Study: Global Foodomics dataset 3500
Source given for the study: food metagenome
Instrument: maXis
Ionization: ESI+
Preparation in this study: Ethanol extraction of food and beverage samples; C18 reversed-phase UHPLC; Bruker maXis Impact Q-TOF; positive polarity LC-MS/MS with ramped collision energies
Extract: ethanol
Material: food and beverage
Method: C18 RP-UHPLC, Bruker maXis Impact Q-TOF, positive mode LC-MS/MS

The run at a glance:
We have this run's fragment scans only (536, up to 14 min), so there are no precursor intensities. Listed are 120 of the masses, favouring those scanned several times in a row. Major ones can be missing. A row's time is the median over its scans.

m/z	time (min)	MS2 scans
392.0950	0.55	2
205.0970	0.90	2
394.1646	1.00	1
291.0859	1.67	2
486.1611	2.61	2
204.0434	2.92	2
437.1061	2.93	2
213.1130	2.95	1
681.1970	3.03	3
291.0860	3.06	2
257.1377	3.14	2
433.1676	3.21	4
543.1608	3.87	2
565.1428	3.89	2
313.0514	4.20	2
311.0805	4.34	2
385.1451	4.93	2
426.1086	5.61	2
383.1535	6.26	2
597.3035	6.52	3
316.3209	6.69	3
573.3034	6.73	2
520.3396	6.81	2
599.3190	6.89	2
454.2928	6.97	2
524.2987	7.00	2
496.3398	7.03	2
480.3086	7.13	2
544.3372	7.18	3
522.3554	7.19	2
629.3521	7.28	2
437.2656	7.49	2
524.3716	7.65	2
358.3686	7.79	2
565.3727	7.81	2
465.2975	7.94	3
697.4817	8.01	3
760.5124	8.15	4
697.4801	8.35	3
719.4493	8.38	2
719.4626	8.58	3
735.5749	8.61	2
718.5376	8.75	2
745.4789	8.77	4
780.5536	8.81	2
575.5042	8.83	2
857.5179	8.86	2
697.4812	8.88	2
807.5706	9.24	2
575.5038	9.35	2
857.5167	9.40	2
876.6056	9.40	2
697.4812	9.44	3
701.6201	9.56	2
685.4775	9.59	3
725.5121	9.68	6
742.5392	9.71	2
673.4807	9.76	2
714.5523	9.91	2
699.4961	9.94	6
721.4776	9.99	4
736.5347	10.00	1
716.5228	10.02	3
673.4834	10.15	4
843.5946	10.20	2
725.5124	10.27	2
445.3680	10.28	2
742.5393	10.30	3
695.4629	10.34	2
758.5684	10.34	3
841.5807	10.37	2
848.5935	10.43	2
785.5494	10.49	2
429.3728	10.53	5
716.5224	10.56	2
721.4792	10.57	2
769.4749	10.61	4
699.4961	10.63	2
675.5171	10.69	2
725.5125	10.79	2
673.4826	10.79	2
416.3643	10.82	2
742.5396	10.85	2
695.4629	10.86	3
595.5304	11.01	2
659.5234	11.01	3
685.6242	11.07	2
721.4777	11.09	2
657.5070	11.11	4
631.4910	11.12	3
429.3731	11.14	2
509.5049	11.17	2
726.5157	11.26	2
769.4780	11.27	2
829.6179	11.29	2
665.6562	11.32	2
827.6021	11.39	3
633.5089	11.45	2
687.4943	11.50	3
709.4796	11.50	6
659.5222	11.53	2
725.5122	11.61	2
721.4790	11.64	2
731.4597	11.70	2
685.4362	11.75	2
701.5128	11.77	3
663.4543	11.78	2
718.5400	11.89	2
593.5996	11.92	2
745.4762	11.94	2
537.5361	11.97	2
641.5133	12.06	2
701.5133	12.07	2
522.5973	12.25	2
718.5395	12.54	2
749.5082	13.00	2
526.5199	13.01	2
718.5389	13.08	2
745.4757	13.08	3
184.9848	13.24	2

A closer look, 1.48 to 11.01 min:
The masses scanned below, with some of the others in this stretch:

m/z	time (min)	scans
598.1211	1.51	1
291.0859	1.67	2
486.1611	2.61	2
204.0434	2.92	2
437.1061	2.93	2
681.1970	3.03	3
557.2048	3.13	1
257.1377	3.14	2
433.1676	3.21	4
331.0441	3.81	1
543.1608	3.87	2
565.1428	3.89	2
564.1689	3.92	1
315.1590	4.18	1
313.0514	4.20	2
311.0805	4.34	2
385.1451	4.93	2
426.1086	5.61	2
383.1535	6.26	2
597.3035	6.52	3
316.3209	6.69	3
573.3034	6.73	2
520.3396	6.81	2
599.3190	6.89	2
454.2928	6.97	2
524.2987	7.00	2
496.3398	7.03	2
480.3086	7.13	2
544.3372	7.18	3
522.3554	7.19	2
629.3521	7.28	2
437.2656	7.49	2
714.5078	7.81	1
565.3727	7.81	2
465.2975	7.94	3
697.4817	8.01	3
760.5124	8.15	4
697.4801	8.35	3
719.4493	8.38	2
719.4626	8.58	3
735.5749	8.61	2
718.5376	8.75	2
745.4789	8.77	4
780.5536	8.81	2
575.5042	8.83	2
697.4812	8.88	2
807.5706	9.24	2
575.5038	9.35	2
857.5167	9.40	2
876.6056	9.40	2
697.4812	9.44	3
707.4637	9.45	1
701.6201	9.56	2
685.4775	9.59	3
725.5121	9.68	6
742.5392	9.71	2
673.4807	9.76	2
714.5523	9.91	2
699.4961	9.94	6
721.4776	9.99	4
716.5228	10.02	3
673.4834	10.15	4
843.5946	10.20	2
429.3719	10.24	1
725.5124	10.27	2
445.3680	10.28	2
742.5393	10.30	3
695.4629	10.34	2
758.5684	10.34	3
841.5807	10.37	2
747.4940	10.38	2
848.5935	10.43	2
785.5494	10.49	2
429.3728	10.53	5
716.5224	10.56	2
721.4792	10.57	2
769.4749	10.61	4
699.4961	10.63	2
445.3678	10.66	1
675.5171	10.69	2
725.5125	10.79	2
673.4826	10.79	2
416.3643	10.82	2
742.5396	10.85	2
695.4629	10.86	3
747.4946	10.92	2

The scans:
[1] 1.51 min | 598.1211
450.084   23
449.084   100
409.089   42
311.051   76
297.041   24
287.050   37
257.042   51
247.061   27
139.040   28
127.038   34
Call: Low-mass fragments fit 127.038 C6H7O3+.

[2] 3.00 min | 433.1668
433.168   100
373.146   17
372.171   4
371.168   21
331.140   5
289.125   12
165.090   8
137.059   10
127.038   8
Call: C17H30NaO11+; most likely C17H30O11 as [M+Na]+. No structure assigned.
Peak formulas, by exact mass: 127.038: C6H7O3+ | 137.059: C8H9O2+ | 165.090: C10H13O2+ | 289.125: C11H22NaO7+ (C6H8O4 lost) | 373.146: C15H26NaO9+ (C2H4O2 lost) | 433.168: C17H30NaO11+ (precursor)
Chance of each structure for C17H30O11 [M+Na]+: 11% CC(O)CC(C)OC1OC(COC(=O)CC(C)(O)CC(=O)O)C(O)C(O)C1O (in silico) | 89% something else

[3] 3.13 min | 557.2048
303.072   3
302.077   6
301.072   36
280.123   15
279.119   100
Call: Candidate ion formulas, none certain: C33H30N2NaO5+ 0.10.

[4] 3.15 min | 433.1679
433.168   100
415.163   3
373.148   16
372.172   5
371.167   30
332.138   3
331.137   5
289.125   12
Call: C17H30NaO11+; most likely C17H30O11 as [M+Na]+. No structure assigned. A better scan would help confirm this.
Peak formulas, by exact mass: 289.125: C11H22NaO7+ (C6H8O4 lost) | 331.137: C15H23O8+ | 371.167: C16H28NaO8+ (CH2O3 lost) | 373.148: C17H25O9+ | 433.168: C17H30NaO11+ (precursor)

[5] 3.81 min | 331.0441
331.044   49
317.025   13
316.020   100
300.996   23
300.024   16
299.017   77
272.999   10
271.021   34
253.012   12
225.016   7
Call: C16H11O8+; most likely C16H10O8 as [M+H]+. No structure assigned.
Peak formulas, by exact mass: 316.020: C15H8O8+• | 331.044: C16H11O8+ (precursor)
Chance of each structure for C16H10O8 [M+H]+: 18% COc1c(O)cc2c(=O)oc3c(OC)c(O)cc4c(=O)oc1c2c34 | 17% 3,4'-Di-O-methylellagic acid, COc1cc2c(=O)oc3c(OC)c(O)cc4c(=O)oc(c1O)c2c34 | 5% 4,4'-Di-O-methylellagic acid, COc1cc2c(=O)oc3c(O)c(OC)cc4c(=O)oc(c1O)c2c34 | 3% COc1cc2oc(=O)c3cc(O)c(OC)c4oc(=O)c(c1O)c2c43 | 57% something else

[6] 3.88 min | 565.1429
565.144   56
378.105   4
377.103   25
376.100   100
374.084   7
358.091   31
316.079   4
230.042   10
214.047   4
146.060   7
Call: Candidate ion formulas, none certain: C26H26N2NaO11+ 0.14.

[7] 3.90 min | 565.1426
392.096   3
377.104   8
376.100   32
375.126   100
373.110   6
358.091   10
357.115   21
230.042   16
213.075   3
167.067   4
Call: Candidate ion formulas, none certain: C26H26N2NaO11+ 0.17.

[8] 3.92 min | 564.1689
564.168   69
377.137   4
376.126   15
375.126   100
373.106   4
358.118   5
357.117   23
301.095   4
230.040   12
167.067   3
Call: C24H31NNaO13+; most likely C24H31NO13 as [M+Na]+. No structure assigned. Another ion of the same compound would help confirm this.
Peak formulas, by exact mass: 357.117: C16H21O9+ | 373.106: C23H17O5+ | 564.168: C24H31NNaO13+ (precursor)

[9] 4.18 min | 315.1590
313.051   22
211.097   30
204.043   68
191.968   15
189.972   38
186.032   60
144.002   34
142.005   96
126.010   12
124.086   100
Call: Tentative composition C19H23O4+. Another ion of the same compound would help confirm this.

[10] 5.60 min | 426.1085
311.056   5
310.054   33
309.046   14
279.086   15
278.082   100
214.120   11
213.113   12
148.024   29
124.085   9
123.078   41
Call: Unknown.

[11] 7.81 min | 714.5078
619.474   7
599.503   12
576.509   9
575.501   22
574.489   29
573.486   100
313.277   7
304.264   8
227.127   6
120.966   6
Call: The ion is C39H73NO8P+.
Peak formulas, by exact mass: 227.127: C12H19O4+ | 304.264: C20H34NO+ | 573.486: C37H65O4+ (C2H8NO4P lost) | 575.501: C37H67O4+ (C2H6NO4P lost)

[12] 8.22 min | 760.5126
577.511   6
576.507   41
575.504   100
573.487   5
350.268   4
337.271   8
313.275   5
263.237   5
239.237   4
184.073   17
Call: Lipid: PS 34:2 (C40H74NO10P, [M+H]+).
Peak formulas, by exact mass: 337.271: C21H37O3+ | 573.487: C37H65O4+ (C3H10NO6P lost)

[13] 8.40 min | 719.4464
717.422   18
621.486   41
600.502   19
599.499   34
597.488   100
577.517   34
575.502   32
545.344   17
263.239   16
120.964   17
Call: Not annotated.

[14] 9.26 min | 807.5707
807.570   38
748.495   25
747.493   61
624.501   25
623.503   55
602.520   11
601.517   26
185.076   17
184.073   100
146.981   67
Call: Probably PC 38:6, C46H80NO8P, as [M+H]+. The selected precursor is its M+1 isotope peak.

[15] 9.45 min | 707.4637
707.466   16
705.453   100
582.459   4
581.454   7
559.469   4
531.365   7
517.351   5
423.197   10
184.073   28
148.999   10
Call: The ion is C38H69NaO8P+. Another ion of the same compound would help confirm this.

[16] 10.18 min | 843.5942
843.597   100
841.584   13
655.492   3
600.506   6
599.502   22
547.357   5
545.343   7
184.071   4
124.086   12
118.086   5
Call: A weak lead: PS 40:3, C46H84NO10P, [M+H]+. The selected precursor is its M+1 isotope peak.

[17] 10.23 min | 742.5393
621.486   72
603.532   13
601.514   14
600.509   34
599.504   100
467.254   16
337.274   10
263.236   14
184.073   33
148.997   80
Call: The ion is C41H77NO8P+.

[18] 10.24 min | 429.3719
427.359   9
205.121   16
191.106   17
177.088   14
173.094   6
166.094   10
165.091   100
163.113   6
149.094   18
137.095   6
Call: The ion is C29H49O2+. A better scan would help confirm this.
Peak formulas, by exact mass: 137.095: C9H13O+ | 165.091: C10H13O2+ | 191.106: C12H15O2+ | 205.121: C13H17O2+

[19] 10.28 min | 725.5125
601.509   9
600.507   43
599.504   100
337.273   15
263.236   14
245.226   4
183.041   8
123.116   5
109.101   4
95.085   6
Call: C41H74O8P+; most likely C41H73O8P as [M+H]+. No structure assigned.
Peak formulas, by exact mass: 95.085: C7H11+ | 109.101: C8H13+ | 123.116: C9H15+ | 183.041: C5H12O5P+ | 263.236: C18H31O+ | 337.273: C21H37O3+ | 599.504: C39H67O4+ (C2H7O4P lost)

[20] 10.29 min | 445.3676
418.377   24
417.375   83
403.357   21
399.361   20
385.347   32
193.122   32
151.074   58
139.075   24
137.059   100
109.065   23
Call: Tentative composition C29H49O3+.
Peak formulas, by exact mass: 109.065: C7H9O+ | 137.059: C8H9O2+ | 139.075: C8H11O2+ | 151.074: C9H11O2+ | 193.122: C12H17O2+ | 385.347: C27H45O+ (C2H4O2 lost) | 399.361: C28H47O+ (CH2O2 lost) | 403.357: C27H47O2+ (C2H2O lost)

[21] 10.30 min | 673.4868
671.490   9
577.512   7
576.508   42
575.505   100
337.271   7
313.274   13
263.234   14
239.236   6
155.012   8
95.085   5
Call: Low-mass fragments fit 95.085 C7H11+.

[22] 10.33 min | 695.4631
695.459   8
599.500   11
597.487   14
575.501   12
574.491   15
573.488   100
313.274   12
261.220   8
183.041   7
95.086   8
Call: The ion is C37H69NaO8P+. A better scan would help confirm this.

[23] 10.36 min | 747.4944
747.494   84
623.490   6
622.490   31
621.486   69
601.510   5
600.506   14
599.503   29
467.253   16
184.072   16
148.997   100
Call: [M+Na]+ of C41H73O8P; a weak lead is CCCCCC=CCC=CCCCCCCCC(=O)OCC(COP(=O)(O)OCC)OC(=O)CCCCCCCC=CCC=CCCCCC or something close to it.
Peak formulas, by exact mass: 148.997: C2H7NaO4P+ | 599.503: C39H67O4+ (C2H6NaO4P lost) | 621.486: C34H70O7P+ (C7H3NaO lost) | 747.494: C41H73NaO8P+ (precursor)

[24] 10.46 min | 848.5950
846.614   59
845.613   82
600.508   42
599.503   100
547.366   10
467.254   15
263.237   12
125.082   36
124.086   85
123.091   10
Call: Low-mass fragments fit 124.086 C6H10N3+, 123.091 C7H11N2+.

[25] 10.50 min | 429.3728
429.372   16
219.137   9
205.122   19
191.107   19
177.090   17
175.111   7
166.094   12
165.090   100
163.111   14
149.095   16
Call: C29H49O2+; most likely C29H48O2 as [M+H]+. No structure assigned.
Peak formulas, by exact mass: 149.095: C10H13O+ | 163.111: C11H15O+ | 165.090: C10H13O2+ | 175.111: C12H15O+ | 177.090: C11H13O2+ | 191.107: C12H15O2+ | 205.122: C13H17O2+ | 219.137: C14H19O2+ | 429.372: C29H49O2+ (precursor)

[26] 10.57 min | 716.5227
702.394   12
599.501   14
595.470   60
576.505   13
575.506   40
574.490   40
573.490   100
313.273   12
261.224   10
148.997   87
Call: Tentative composition C39H75NO8P+.

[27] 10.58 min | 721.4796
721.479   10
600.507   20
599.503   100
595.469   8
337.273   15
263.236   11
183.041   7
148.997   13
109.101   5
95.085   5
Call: Tentative composition C39H71NaO8P+.

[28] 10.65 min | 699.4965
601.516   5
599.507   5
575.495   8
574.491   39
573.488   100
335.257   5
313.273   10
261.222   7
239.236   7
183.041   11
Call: The ion is C39H72O8P+.

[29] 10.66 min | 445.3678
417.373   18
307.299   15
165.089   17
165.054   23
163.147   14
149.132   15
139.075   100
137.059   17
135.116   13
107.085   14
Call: The ion is C29H49O3+.
Peak formulas, by exact mass: 107.085: C8H11+ | 135.116: C10H15+ | 137.059: C8H9O2+ | 139.075: C8H11O2+ | 149.132: C11H17+ | 163.147: C12H19+ | 165.054: C9H9O3+ | 307.299: C21H39O+ (C8H10O2 lost)

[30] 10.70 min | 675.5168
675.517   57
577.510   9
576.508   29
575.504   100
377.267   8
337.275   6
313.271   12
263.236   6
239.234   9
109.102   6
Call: Tentative composition C39H72NaO7+. A better scan would help confirm this.

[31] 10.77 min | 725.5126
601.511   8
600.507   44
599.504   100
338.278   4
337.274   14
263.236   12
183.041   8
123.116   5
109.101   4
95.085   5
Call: The ion is C41H74O8P+.

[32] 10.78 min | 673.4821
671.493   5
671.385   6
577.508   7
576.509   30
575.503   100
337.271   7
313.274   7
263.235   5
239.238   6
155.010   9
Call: C37H70O8P+; most likely C37H69O8P as [M+H]+. No structure assigned. Class: Glycerophospholipids.
Peak formulas, by exact mass: 155.010: C3H8O5P+ | 263.235: C18H31O+ | 575.503: C37H67O4+ (H3PO4 lost) | 576.509: C37H68O4+•

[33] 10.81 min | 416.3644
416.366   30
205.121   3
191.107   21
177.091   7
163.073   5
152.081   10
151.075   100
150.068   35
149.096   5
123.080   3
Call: Low-mass fragments fit 152.081 C7H10N3O+, 149.096 C10H13O+.

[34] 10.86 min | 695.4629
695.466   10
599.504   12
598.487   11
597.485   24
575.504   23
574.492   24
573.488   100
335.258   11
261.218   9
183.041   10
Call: Comes out with scan 32, and the two masses fit one molecule, C37H69O8P, as [M+H]+ there and [M+Na]+ here. So this ion is probably C37H69NaO8P+.

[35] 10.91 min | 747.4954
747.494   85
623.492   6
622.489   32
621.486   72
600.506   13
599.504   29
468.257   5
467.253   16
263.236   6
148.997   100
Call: [M+Na]+ of C41H73O8P; a weak lead is CCCCCC=CCC=CCCCCCCCC(=O)OCC(COP(=O)(O)OCC)OC(=O)CCCCCCCC=CCC=CCCCCC or something close to it.
Peak formulas, by exact mass: 148.997: C2H7NaO4P+ | 263.236: C18H31O+ | 747.494: C41H73NaO8P+ (precursor)

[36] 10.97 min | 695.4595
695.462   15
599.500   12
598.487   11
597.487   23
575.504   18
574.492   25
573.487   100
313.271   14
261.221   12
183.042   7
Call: Elutes with scan 32, and together they fit one molecule, C37H69O8P, as [M+H]+ there and [M+Na]+ here. That would make the ion C37H69NaO8P+.

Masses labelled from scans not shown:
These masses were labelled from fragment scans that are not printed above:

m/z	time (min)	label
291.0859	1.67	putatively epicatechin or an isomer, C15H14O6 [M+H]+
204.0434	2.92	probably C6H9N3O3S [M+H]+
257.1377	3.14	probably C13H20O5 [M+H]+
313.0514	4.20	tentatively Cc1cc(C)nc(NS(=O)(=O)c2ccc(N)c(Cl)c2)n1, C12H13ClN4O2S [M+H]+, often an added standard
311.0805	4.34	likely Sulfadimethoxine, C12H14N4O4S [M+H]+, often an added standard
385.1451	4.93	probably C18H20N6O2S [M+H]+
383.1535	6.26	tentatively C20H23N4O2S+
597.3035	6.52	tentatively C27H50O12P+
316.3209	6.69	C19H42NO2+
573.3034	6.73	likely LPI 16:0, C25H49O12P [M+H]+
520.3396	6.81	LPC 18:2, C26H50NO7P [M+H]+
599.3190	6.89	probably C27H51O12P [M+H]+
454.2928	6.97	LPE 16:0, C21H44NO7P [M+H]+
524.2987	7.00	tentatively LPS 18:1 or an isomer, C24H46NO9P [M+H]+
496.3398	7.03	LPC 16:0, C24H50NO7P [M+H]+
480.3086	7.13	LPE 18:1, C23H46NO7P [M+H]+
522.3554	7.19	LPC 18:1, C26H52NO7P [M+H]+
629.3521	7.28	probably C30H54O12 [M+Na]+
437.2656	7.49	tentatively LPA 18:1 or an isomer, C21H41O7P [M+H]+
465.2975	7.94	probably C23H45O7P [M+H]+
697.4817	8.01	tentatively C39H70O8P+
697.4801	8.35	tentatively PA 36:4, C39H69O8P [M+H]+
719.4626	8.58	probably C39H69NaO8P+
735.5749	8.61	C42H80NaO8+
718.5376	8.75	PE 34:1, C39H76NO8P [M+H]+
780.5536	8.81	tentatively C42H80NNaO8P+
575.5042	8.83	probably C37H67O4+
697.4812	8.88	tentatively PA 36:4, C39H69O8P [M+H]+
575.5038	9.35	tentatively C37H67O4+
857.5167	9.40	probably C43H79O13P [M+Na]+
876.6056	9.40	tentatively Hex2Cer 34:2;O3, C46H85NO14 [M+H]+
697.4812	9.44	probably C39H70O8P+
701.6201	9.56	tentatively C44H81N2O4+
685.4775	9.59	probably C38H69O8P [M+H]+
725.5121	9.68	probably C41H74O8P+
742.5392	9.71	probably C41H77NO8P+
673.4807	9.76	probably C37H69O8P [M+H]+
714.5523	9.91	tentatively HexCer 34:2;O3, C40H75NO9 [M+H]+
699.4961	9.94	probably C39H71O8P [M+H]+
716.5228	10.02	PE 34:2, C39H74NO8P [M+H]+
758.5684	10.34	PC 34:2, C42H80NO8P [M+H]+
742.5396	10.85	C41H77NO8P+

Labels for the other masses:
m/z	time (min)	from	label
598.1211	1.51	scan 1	not assigned
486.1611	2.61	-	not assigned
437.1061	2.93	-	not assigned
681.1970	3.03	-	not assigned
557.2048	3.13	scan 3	not assigned
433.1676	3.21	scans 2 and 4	probably C17H30O11 [M+Na]+
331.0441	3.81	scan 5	probably C16H10O8 [M+H]+
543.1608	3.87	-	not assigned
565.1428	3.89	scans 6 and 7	not assigned
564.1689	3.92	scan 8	probably C24H31NO13 [M+Na]+
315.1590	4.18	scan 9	tentatively C19H23O4+
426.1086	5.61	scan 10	not assigned
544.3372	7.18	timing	probably [M+Na]+ of the molecule that gives 522.3554 (LPC 18:1)
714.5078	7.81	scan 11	C39H73NO8P+
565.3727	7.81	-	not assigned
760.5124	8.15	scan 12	PS 34:2, C40H74NO10P [M+H]+
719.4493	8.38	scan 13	not assigned
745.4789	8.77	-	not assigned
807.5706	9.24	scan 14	perhaps an isotope peak of C46H81NO8P+
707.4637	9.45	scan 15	probably C38H69NaO8P+
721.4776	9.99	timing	probably [M+Na]+ of the molecule that gives 699.4961 (C39H71O8P)
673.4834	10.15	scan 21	not assigned
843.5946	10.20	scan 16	perhaps an isotope peak of C46H85NO10P+
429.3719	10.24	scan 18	probably C29H49O2+
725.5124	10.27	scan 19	probably C41H73O8P [M+H]+
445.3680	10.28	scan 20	tentatively C29H49O3+
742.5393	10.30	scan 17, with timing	probably [M+NH4]+ of the molecule that gives 725.5124 (C41H73O8P)
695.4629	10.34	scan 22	probably C37H69NaO8P+
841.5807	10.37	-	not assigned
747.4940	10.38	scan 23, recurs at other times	tentatively CCCCCC=CCC=CCCCCCCCC(=O)OCC(COP(=O)(O)OCC)OC(=O)CCCCCCCC=CCC=CCCCCC or an isomer, C41H73O8P [M+Na]+ (perhaps background, or a peak's tail)
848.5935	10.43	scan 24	not assigned
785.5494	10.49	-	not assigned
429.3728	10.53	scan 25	probably C29H48O2 [M+H]+
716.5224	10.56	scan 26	tentatively C39H75NO8P+
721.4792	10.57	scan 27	tentatively C39H71NaO8P+
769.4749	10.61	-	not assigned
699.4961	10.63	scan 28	probably C39H72O8P+
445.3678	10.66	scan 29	C29H49O3+
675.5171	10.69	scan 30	tentatively C39H72NaO7+
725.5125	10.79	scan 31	probably C41H74O8P+
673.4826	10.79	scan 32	probably C37H69O8P [M+H]+
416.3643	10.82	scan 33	not assigned
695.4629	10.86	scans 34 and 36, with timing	probably [M+Na]+ of the molecule that gives 673.4826 (C37H69O8P)
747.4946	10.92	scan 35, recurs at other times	tentatively CCCCCC=CCC=CCCCCCCCC(=O)OCC(COP(=O)(O)OCC)OC(=O)CCCCCCCC=CCC=CCCCCC or an isomer, C41H73O8P [M+Na]+ (perhaps background, or a peak's tail)

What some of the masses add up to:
- At 7.19 min, 2 masses probably come from one molecule, LPC 18:1 (C26H52NO7P): 522.3554 [M+H]+ and 544.3372 [M+Na]+.
- At 9.94 min, 2 masses probably come from one molecule, C39H71O8P: 699.4961 [M+H]+ and 721.4776 [M+Na]+.
- At 10.27 min, 2 masses probably come from one molecule, C41H73O8P: 725.5124 [M+H]+ and 742.5393 [M+NH4]+.
- At 10.79 min, 2 masses probably come from one molecule, C37H69O8P: 673.4826 [M+H]+ and 695.4629 [M+Na]+.